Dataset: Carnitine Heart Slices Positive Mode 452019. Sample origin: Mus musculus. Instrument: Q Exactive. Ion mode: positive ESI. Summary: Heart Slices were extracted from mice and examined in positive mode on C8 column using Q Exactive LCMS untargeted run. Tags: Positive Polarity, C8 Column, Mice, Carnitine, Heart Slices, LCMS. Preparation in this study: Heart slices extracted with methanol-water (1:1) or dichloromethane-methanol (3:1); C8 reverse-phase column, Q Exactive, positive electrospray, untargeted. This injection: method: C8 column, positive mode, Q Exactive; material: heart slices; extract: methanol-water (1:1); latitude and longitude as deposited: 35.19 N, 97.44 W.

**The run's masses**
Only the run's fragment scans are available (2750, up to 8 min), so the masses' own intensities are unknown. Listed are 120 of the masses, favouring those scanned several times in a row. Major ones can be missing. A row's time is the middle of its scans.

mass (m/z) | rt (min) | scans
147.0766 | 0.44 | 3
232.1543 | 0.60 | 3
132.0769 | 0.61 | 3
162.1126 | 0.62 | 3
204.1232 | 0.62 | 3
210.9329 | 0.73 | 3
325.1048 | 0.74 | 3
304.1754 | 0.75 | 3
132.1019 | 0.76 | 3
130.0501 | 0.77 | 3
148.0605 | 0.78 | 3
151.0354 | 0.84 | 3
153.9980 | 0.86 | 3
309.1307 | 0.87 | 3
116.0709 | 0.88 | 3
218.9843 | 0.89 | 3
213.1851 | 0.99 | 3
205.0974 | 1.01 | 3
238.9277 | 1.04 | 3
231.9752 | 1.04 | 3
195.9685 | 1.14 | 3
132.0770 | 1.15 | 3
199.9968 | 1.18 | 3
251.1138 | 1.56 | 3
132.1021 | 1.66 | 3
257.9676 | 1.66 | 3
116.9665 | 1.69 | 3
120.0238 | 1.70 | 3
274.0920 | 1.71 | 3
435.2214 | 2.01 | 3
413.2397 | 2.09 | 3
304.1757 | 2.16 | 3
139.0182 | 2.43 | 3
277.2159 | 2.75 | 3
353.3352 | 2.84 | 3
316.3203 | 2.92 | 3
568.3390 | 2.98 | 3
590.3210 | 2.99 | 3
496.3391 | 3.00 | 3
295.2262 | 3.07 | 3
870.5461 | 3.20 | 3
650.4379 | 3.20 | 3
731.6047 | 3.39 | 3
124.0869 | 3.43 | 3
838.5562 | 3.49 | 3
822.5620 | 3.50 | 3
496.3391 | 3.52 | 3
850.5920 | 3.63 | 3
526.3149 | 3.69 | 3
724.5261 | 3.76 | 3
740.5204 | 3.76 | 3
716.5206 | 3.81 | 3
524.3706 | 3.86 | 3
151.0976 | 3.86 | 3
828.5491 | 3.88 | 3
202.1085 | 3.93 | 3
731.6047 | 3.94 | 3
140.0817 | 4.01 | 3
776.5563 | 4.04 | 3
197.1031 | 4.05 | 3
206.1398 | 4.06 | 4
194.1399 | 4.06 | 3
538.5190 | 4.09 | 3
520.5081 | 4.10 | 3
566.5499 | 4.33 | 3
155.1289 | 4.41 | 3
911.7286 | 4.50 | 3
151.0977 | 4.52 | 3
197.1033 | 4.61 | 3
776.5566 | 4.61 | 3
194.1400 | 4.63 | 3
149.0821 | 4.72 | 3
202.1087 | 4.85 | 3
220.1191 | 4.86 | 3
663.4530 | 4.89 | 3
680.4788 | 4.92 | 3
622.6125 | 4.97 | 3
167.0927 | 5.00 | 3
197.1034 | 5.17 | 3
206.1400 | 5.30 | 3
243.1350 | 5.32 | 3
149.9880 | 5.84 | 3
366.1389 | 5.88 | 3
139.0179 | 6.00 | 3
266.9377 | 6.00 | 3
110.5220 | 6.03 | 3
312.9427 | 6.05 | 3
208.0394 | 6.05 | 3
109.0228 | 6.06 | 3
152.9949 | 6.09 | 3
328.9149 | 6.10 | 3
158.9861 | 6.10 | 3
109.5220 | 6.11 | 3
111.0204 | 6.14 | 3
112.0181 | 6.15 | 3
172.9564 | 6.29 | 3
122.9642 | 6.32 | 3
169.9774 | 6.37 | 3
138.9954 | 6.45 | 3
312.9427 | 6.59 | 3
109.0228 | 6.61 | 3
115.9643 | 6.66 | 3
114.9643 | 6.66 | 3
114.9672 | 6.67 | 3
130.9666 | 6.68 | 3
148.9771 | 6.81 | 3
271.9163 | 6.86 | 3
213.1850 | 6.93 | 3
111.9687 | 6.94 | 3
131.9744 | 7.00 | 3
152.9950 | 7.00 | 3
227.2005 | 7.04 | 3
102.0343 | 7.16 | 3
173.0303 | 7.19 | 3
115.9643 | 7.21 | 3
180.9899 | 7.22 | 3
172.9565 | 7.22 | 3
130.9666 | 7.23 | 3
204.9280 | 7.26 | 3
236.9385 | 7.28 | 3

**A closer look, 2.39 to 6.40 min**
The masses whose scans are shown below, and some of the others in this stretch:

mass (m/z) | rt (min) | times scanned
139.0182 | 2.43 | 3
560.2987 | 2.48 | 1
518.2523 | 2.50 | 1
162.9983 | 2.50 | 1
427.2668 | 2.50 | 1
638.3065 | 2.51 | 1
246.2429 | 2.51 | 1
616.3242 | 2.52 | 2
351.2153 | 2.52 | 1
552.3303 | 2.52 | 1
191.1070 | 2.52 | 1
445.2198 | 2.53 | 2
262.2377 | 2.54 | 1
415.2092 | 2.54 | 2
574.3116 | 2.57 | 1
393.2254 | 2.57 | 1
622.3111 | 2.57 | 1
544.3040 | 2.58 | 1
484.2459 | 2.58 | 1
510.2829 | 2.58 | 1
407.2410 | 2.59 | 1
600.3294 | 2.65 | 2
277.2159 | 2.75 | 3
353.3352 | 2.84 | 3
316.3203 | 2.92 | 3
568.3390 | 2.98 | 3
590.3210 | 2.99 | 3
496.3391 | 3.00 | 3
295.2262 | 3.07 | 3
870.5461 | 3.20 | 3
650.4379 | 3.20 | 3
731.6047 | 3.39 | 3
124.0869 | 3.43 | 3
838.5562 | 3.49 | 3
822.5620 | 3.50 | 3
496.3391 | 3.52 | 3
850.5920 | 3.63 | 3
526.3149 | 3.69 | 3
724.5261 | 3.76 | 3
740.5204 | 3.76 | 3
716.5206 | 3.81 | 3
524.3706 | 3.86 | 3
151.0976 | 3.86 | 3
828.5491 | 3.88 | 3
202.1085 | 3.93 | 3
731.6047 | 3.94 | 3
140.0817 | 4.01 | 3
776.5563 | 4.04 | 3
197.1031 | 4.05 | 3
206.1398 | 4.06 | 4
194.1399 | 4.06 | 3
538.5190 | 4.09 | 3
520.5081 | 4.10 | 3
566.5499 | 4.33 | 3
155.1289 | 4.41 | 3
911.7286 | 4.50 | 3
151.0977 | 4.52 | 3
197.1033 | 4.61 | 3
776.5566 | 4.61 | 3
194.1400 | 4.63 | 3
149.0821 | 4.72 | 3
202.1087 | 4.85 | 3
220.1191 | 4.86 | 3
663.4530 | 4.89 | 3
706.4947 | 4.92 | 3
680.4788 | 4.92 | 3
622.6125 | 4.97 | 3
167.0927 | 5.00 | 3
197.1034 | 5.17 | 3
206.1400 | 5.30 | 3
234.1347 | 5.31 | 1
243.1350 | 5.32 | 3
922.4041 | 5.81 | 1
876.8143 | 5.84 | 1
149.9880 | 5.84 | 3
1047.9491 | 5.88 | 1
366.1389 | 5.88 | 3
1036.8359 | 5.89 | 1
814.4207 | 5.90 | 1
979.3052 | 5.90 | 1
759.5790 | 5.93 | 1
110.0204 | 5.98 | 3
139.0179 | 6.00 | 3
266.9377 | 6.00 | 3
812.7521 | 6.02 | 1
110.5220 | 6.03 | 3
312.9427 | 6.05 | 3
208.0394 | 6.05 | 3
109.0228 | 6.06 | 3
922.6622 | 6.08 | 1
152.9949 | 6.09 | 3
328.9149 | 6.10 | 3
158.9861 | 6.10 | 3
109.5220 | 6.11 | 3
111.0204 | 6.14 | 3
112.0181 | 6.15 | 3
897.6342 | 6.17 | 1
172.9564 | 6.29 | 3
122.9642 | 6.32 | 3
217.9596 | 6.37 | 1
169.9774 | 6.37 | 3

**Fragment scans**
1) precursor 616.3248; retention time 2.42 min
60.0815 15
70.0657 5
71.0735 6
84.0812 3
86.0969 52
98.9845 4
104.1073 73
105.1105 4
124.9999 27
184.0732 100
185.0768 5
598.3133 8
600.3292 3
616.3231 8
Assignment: A weak lead: LPC 22:6;O3, C30H50NO10P, [M+H]+.

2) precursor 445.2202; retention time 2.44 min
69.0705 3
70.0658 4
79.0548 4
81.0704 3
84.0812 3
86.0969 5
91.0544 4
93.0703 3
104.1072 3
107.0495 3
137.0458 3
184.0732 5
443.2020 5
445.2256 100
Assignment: Small ions: 91.0544 C7H7+, 86.0969 C5H12N+, 84.0812 C5H10N+, 79.0548 C6H7+, 70.0658 C4H8N+.

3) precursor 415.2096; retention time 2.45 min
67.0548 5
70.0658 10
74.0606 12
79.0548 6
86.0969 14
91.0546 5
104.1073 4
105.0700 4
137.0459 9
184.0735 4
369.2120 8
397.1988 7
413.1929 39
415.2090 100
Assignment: Small ions: 91.0546 C7H7+, 86.0969 C5H12N+, 79.0548 C6H7+, 74.0606 C3H8NO+, 70.0658 C4H8N+.

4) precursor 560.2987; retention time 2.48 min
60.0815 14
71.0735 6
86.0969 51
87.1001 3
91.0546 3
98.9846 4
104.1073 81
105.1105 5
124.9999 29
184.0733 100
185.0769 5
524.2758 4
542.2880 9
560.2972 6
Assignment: Small ions: 104.1073 C5H14NO+, 86.0969 C5H12N+, 60.0815 C3H10N+. Formula candidates: C27H47NO9P+, score 0.85. The first would be C27H46NO9P as [M+H]+.

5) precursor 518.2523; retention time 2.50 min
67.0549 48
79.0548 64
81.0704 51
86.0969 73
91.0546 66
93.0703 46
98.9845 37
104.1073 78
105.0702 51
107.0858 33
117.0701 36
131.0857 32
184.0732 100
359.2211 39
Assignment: Small ions: 104.1073 C5H14NO+, 91.0546 C7H7+, 86.0969 C5H12N+, 81.0704 C6H9+, 79.0548 C6H7+. Formula candidates: C24H41NO9P+, score 0.46.

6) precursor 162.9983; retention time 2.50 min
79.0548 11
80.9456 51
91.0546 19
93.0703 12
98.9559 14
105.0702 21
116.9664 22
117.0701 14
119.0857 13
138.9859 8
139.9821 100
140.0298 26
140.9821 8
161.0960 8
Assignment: Reads as inorganic or metal-containing ion. A better scan would help confirm this.

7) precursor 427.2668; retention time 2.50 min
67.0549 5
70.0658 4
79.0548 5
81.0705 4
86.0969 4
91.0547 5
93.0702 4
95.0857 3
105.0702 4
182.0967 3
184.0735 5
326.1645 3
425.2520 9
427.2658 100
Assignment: Small ions: 105.0702 C8H9+, 91.0547 C7H7+, 86.0969 C5H12N+, 79.0548 C6H7+, 67.0549 C5H7+.

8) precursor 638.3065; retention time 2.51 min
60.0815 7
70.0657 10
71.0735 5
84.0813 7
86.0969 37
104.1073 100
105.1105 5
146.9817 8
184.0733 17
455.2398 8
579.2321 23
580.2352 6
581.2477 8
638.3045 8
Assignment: Appears at about the same time as scan 1, and the two masses fit one molecule, C30H50NO10P, as [M+H]+ there and [M+Na]+ here. A weak lead: LPC 22:6;O3, C30H50NO10P, [M+Na]+. Another ion of the same compound would help confirm this.

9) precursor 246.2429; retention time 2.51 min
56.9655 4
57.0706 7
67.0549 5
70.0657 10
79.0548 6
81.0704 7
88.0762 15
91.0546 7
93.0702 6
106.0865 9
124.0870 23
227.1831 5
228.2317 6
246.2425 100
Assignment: Ion formula C14H32NO2+; adduct and structure open.

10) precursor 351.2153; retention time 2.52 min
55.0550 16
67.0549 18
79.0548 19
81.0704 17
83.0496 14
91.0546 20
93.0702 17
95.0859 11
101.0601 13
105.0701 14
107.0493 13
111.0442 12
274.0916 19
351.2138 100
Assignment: Small ions: 93.0702 C7H9+, 91.0546 C7H7+, 81.0704 C6H9+, 79.0548 C6H7+, 67.0549 C5H7+.

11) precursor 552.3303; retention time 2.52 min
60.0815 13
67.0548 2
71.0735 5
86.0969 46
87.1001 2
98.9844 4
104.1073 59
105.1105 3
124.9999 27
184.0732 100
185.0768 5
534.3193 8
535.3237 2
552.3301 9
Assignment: A weak lead: LPC 18:2;O2, C26H50NO9P, [M+H]+.

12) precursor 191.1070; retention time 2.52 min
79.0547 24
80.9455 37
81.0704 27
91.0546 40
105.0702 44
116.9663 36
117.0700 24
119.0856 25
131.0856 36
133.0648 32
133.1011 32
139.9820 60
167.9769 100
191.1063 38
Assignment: Losses from the precursor: C2H4O2 to 131.0856. Ion formula probably C12H15O2+. A better scan would help confirm this.
Structure candidates for C12H14O2 [M+H]+, most likely first: Ligustilide, CCCC=C1OC(=O)C2=C1CCC=C2: 0.15; not listed: 0.85

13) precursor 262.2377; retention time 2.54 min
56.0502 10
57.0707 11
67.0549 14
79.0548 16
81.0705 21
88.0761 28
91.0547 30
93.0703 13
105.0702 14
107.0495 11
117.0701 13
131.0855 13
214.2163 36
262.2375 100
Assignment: Tentatively N,N-bis(2-hydroxyethyl)decan-1-amine oxide, CCCCCCCCCC[N+]([O-])(CCO)CCO or a related isomer (C14H31NO3, [M+H]+). A better scan would help confirm this.

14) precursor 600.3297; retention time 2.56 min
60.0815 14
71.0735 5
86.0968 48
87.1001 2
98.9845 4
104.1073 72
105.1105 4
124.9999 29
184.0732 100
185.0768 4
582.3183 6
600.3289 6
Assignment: Likely formula C30H50NO9P ([M+H]+, ion C30H51NO9P+).

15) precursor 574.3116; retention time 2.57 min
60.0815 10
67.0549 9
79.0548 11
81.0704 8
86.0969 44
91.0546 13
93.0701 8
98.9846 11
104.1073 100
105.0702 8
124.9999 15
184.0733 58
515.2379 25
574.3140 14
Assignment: Elutes with scan 11, and the two masses fit one molecule, C26H50NO9P, as [M+H]+ there and [M+Na]+ here. Without that clue: Likely formula C28H48NO9P ([M+H]+, ion C28H49NO9P+). A better scan would help confirm this.

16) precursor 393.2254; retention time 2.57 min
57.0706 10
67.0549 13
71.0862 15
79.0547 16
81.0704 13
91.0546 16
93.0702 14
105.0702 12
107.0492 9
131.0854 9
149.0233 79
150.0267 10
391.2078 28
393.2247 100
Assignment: Ion formula probably C20H34NaO6+.

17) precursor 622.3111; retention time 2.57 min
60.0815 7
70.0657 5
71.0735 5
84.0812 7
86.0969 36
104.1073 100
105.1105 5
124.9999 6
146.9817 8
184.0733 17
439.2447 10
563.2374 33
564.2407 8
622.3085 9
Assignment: Appears at about the same time as scan 14, and together they fit one molecule, C30H50NO9P, as [M+H]+ there and [M+Na]+ here. A weak lead: PC 22:5;O, C30H50NO9P, [M+Na]+.

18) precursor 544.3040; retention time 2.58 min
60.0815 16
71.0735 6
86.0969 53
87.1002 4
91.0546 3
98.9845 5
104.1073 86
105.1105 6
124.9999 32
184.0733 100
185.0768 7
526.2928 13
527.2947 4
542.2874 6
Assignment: Small ions: 104.1073 C5H14NO+, 86.0969 C5H12N+, 60.0815 C3H10N+.

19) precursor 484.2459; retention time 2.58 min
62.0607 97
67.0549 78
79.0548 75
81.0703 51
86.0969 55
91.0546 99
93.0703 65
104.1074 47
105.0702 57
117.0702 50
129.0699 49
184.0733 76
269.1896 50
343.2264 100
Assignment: Ion formula probably C24H39NO7P+. Another ion of the same compound would help confirm this.

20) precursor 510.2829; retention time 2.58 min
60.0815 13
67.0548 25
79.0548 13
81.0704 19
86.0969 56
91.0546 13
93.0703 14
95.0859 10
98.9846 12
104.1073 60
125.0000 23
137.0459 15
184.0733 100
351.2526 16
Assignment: Small ions: 104.1073 C5H14NO+, 93.0703 C7H9+, 86.0969 C5H12N+, 81.0704 C6H9+, 67.0548 C5H7+. Formula candidates: C23H45NO9P+, score 0.53. The first would be C23H44NO9P as [M+H]+.

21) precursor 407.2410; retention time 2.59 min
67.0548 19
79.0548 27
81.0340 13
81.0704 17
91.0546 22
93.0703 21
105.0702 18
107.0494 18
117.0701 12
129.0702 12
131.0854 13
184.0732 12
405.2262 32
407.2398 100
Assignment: Small ions: 105.0702 C8H9+, 93.0703 C7H9+, 91.0546 C7H7+, 79.0548 C6H7+, 67.0548 C5H7+.

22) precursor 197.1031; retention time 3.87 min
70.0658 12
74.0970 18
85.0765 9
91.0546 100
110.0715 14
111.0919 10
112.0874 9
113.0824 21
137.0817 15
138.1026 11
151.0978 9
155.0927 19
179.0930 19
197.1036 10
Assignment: Likely formula C8H12N4O2 ([M+H]+, ion C8H13N4O2+).

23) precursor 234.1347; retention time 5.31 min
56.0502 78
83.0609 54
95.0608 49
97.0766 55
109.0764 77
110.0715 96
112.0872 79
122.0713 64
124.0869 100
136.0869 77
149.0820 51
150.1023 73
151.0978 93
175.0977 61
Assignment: Ion formula C11H16N5O+; adduct and structure open. Another ion of the same compound would help confirm this.

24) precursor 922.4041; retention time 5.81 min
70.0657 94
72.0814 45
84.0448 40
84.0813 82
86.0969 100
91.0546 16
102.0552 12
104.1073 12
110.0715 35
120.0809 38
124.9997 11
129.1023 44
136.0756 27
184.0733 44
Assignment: Small ions: 86.0969 C5H12N+, 84.0813 C5H10N+, 84.0448 C4H6NO+, 72.0814 C4H10N+, 70.0657 C4H8N+.

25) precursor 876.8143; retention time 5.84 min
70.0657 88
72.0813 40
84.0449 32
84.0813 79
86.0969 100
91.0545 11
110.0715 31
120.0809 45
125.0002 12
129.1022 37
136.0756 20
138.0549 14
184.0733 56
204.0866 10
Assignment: Small ions: 120.0809 C8H10N+, 86.0969 C5H12N+, 84.0813 C5H10N+, 72.0813 C4H10N+, 70.0657 C4H8N+.

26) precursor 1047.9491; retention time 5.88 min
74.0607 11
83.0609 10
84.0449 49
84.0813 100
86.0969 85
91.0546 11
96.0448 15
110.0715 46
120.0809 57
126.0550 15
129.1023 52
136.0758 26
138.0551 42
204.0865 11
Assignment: Small ions: 120.0809 C8H10N+, 110.0715 C5H8N3+, 86.0969 C5H12N+, 84.0813 C5H10N+, 84.0449 C4H6NO+.

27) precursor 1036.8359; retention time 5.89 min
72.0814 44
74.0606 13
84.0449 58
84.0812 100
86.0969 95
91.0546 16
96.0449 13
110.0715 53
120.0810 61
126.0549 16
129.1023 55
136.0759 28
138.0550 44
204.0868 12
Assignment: Small ions: 120.0810 C8H10N+, 110.0715 C5H8N3+, 86.0969 C5H12N+, 84.0812 C5H10N+, 84.0449 C4H6NO+.

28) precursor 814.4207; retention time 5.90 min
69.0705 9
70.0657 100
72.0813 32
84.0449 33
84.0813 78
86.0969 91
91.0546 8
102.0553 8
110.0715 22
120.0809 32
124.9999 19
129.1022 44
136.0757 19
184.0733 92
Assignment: Small ions: 86.0969 C5H12N+, 84.0813 C5H10N+, 84.0449 C4H6NO+, 72.0813 C4H10N+, 70.0657 C4H8N+.

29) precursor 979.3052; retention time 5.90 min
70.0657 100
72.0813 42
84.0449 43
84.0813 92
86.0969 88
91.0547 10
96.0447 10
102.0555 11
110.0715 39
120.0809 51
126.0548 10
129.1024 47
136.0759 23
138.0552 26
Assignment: Small ions: 120.0809 C8H10N+, 86.0969 C5H12N+, 84.0813 C5H10N+, 84.0449 C4H6NO+, 70.0657 C4H8N+.

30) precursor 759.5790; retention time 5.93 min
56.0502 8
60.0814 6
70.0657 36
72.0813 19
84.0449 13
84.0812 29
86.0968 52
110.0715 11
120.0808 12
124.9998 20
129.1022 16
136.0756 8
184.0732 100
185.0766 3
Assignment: Small ions: 86.0968 C5H12N+, 84.0812 C5H10N+, 84.0449 C4H6NO+, 72.0813 C4H10N+, 70.0657 C4H8N+.

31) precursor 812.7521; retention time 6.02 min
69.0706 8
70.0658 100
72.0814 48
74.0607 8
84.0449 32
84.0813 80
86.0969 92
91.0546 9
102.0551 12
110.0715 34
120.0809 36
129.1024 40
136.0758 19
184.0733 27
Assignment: Small ions: 120.0809 C8H10N+, 86.0969 C5H12N+, 84.0813 C5H10N+, 72.0814 C4H10N+, 70.0658 C4H8N+.

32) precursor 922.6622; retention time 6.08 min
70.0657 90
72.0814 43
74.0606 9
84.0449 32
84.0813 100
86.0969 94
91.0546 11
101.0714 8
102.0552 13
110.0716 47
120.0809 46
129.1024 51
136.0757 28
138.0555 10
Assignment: Small ions: 120.0809 C8H10N+, 110.0716 C5H8N3+, 86.0969 C5H12N+, 84.0813 C5H10N+, 70.0657 C4H8N+.

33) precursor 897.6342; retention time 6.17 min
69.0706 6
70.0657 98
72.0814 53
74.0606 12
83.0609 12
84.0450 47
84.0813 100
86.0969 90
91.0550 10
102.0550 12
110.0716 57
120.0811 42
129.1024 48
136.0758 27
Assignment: Small ions: 110.0716 C5H8N3+, 86.0969 C5H12N+, 84.0813 C5H10N+, 72.0814 C4H10N+, 70.0657 C4H8N+.

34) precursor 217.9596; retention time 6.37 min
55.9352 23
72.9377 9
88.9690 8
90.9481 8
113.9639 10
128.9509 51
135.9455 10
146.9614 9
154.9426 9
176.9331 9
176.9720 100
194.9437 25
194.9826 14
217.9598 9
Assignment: Reads as inorganic or metal-containing ion.

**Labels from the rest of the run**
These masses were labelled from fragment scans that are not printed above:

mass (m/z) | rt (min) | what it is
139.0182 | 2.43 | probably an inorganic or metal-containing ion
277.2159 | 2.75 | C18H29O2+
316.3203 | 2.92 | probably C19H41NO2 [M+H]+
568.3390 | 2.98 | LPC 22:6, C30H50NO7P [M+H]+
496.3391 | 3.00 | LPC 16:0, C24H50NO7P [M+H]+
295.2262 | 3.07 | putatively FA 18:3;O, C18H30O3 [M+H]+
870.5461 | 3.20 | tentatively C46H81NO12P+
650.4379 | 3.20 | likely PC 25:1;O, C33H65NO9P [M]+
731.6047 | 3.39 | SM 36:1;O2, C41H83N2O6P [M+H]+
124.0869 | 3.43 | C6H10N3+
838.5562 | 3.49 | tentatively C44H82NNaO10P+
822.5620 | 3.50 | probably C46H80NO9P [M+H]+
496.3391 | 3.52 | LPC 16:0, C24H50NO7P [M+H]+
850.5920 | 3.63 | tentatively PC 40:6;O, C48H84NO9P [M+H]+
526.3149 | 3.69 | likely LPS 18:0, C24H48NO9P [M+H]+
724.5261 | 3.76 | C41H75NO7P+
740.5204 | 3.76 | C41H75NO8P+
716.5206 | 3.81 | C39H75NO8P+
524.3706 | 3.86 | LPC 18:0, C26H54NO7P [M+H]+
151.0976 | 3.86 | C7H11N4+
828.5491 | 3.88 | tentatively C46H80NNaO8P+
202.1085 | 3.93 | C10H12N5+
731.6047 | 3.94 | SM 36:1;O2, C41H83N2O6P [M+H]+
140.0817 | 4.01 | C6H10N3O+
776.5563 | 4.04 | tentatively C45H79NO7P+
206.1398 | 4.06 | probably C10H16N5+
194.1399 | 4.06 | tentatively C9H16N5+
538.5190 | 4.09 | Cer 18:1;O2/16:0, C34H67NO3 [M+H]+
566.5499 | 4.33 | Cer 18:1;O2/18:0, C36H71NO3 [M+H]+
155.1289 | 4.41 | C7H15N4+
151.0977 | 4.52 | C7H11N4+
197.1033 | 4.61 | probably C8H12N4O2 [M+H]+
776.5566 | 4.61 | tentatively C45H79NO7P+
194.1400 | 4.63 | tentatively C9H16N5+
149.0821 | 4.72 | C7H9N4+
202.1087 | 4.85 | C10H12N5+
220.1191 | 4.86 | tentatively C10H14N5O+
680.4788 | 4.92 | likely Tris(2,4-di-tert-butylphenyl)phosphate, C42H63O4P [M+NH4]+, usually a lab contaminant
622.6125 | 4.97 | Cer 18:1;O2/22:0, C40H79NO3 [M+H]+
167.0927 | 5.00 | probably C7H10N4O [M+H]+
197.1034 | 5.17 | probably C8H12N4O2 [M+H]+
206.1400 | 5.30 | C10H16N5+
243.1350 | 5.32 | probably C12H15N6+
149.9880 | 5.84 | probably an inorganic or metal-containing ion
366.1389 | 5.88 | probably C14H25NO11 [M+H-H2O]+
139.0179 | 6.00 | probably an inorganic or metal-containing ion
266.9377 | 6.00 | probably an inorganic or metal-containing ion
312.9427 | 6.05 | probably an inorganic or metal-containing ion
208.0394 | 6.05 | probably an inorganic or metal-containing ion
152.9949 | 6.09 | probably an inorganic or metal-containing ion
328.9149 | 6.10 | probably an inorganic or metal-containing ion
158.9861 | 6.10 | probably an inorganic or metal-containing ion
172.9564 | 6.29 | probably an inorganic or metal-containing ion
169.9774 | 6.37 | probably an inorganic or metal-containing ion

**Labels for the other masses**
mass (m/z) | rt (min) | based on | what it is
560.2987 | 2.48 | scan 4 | unlabelled
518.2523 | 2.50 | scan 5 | unlabelled
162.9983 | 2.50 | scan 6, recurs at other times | probably an inorganic or metal-containing ion (perhaps background, or a peak's tail)
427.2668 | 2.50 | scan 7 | unlabelled
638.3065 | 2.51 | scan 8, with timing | probably [M+Na]+ of the molecule that gives 616.3242 (tentatively LPC 22:6;O3)
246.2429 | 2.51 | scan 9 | C14H32NO2+
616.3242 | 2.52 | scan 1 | tentatively LPC 22:6;O3, C30H50NO10P [M+H]+
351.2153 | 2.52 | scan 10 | unlabelled
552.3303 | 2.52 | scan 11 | tentatively LPC 18:2;O2, C26H50NO9P [M+H]+
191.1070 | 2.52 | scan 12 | tentatively C12H15O2+
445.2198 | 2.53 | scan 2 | unlabelled
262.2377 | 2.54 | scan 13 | tentatively N,N-bis(2-hydroxyethyl)decan-1-amine oxide or an isomer, C14H31NO3 [M+H]+, usually a lab contaminant
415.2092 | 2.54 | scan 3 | unlabelled
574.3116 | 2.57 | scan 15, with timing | probably C28H48NO9P [M+H]+, though it may just be [M+Na]+ of the molecule that gives 552.3303 (tentatively LPC 18:2;O2)
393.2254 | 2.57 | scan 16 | tentatively C20H34NaO6+
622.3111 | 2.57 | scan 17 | tentatively PC 22:5;O, C30H50NO9P [M+Na]+
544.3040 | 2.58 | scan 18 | unlabelled
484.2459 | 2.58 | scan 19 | tentatively C24H39NO7P+
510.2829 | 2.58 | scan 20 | unlabelled
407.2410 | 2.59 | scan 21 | unlabelled
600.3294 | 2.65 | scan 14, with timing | probably [M+H]+ of the molecule that gives 622.3111 (tentatively PC 22:5;O)
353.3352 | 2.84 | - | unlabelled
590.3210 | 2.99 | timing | probably [M+Na]+ of the molecule that gives 568.3390 (LPC 22:6)
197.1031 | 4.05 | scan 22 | probably C8H12N4O2 [M+H]+
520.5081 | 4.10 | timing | probably [M+H-H2O]+ of the molecule that gives 538.5190 (Cer 18:1;O2/16:0)
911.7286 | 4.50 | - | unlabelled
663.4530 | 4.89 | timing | probably [M+H]+ of the molecule that gives 680.4788 (likely Tris(2,4-di-tert-butylphenyl)phosphate), usually a lab contaminant
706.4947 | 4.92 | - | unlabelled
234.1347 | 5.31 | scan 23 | probably C11H16N5O+
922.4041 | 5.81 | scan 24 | unlabelled
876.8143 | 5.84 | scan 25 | unlabelled
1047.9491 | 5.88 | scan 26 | unlabelled
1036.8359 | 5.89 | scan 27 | unlabelled
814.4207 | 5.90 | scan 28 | unlabelled
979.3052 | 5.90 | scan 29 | unlabelled
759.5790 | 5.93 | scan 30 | unlabelled
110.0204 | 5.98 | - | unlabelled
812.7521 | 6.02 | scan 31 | unlabelled
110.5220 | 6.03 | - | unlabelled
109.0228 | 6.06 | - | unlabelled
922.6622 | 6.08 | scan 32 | unlabelled
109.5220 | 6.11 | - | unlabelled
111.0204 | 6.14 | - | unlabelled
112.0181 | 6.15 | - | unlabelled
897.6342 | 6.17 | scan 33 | unlabelled
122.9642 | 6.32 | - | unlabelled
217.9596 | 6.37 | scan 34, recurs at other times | probably an inorganic or metal-containing ion (perhaps background, or a peak's tail)

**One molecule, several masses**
- At 2.52 min, 2 masses probably come from one molecule, tentatively LPC 22:6;O3 (C30H50NO10P): 616.3242 [M+H]+ and 638.3065 [M+Na]+.
- At 2.57 min, 2 masses probably come from one molecule, tentatively PC 22:5;O (C30H50NO9P): 622.3111 [M+Na]+ and 600.3294 [M+H]+.
- At 2.98 min, 2 masses probably come from one molecule, LPC 22:6 (C30H50NO7P): 568.3390 [M+H]+ and 590.3210 [M+Na]+.
- At 4.09 min, 2 masses probably come from one molecule, Cer 18:1;O2/16:0 (C34H67NO3): 538.5190 [M+H]+ and 520.5081 [M+H-H2O]+.
- At 4.92 min, 2 masses probably come from one molecule, likely Tris(2,4-di-tert-butylphenyl)phosphate (C42H63O4P), usually a lab contaminant: 680.4788 [M+NH4]+ and 663.4530 [M+H]+.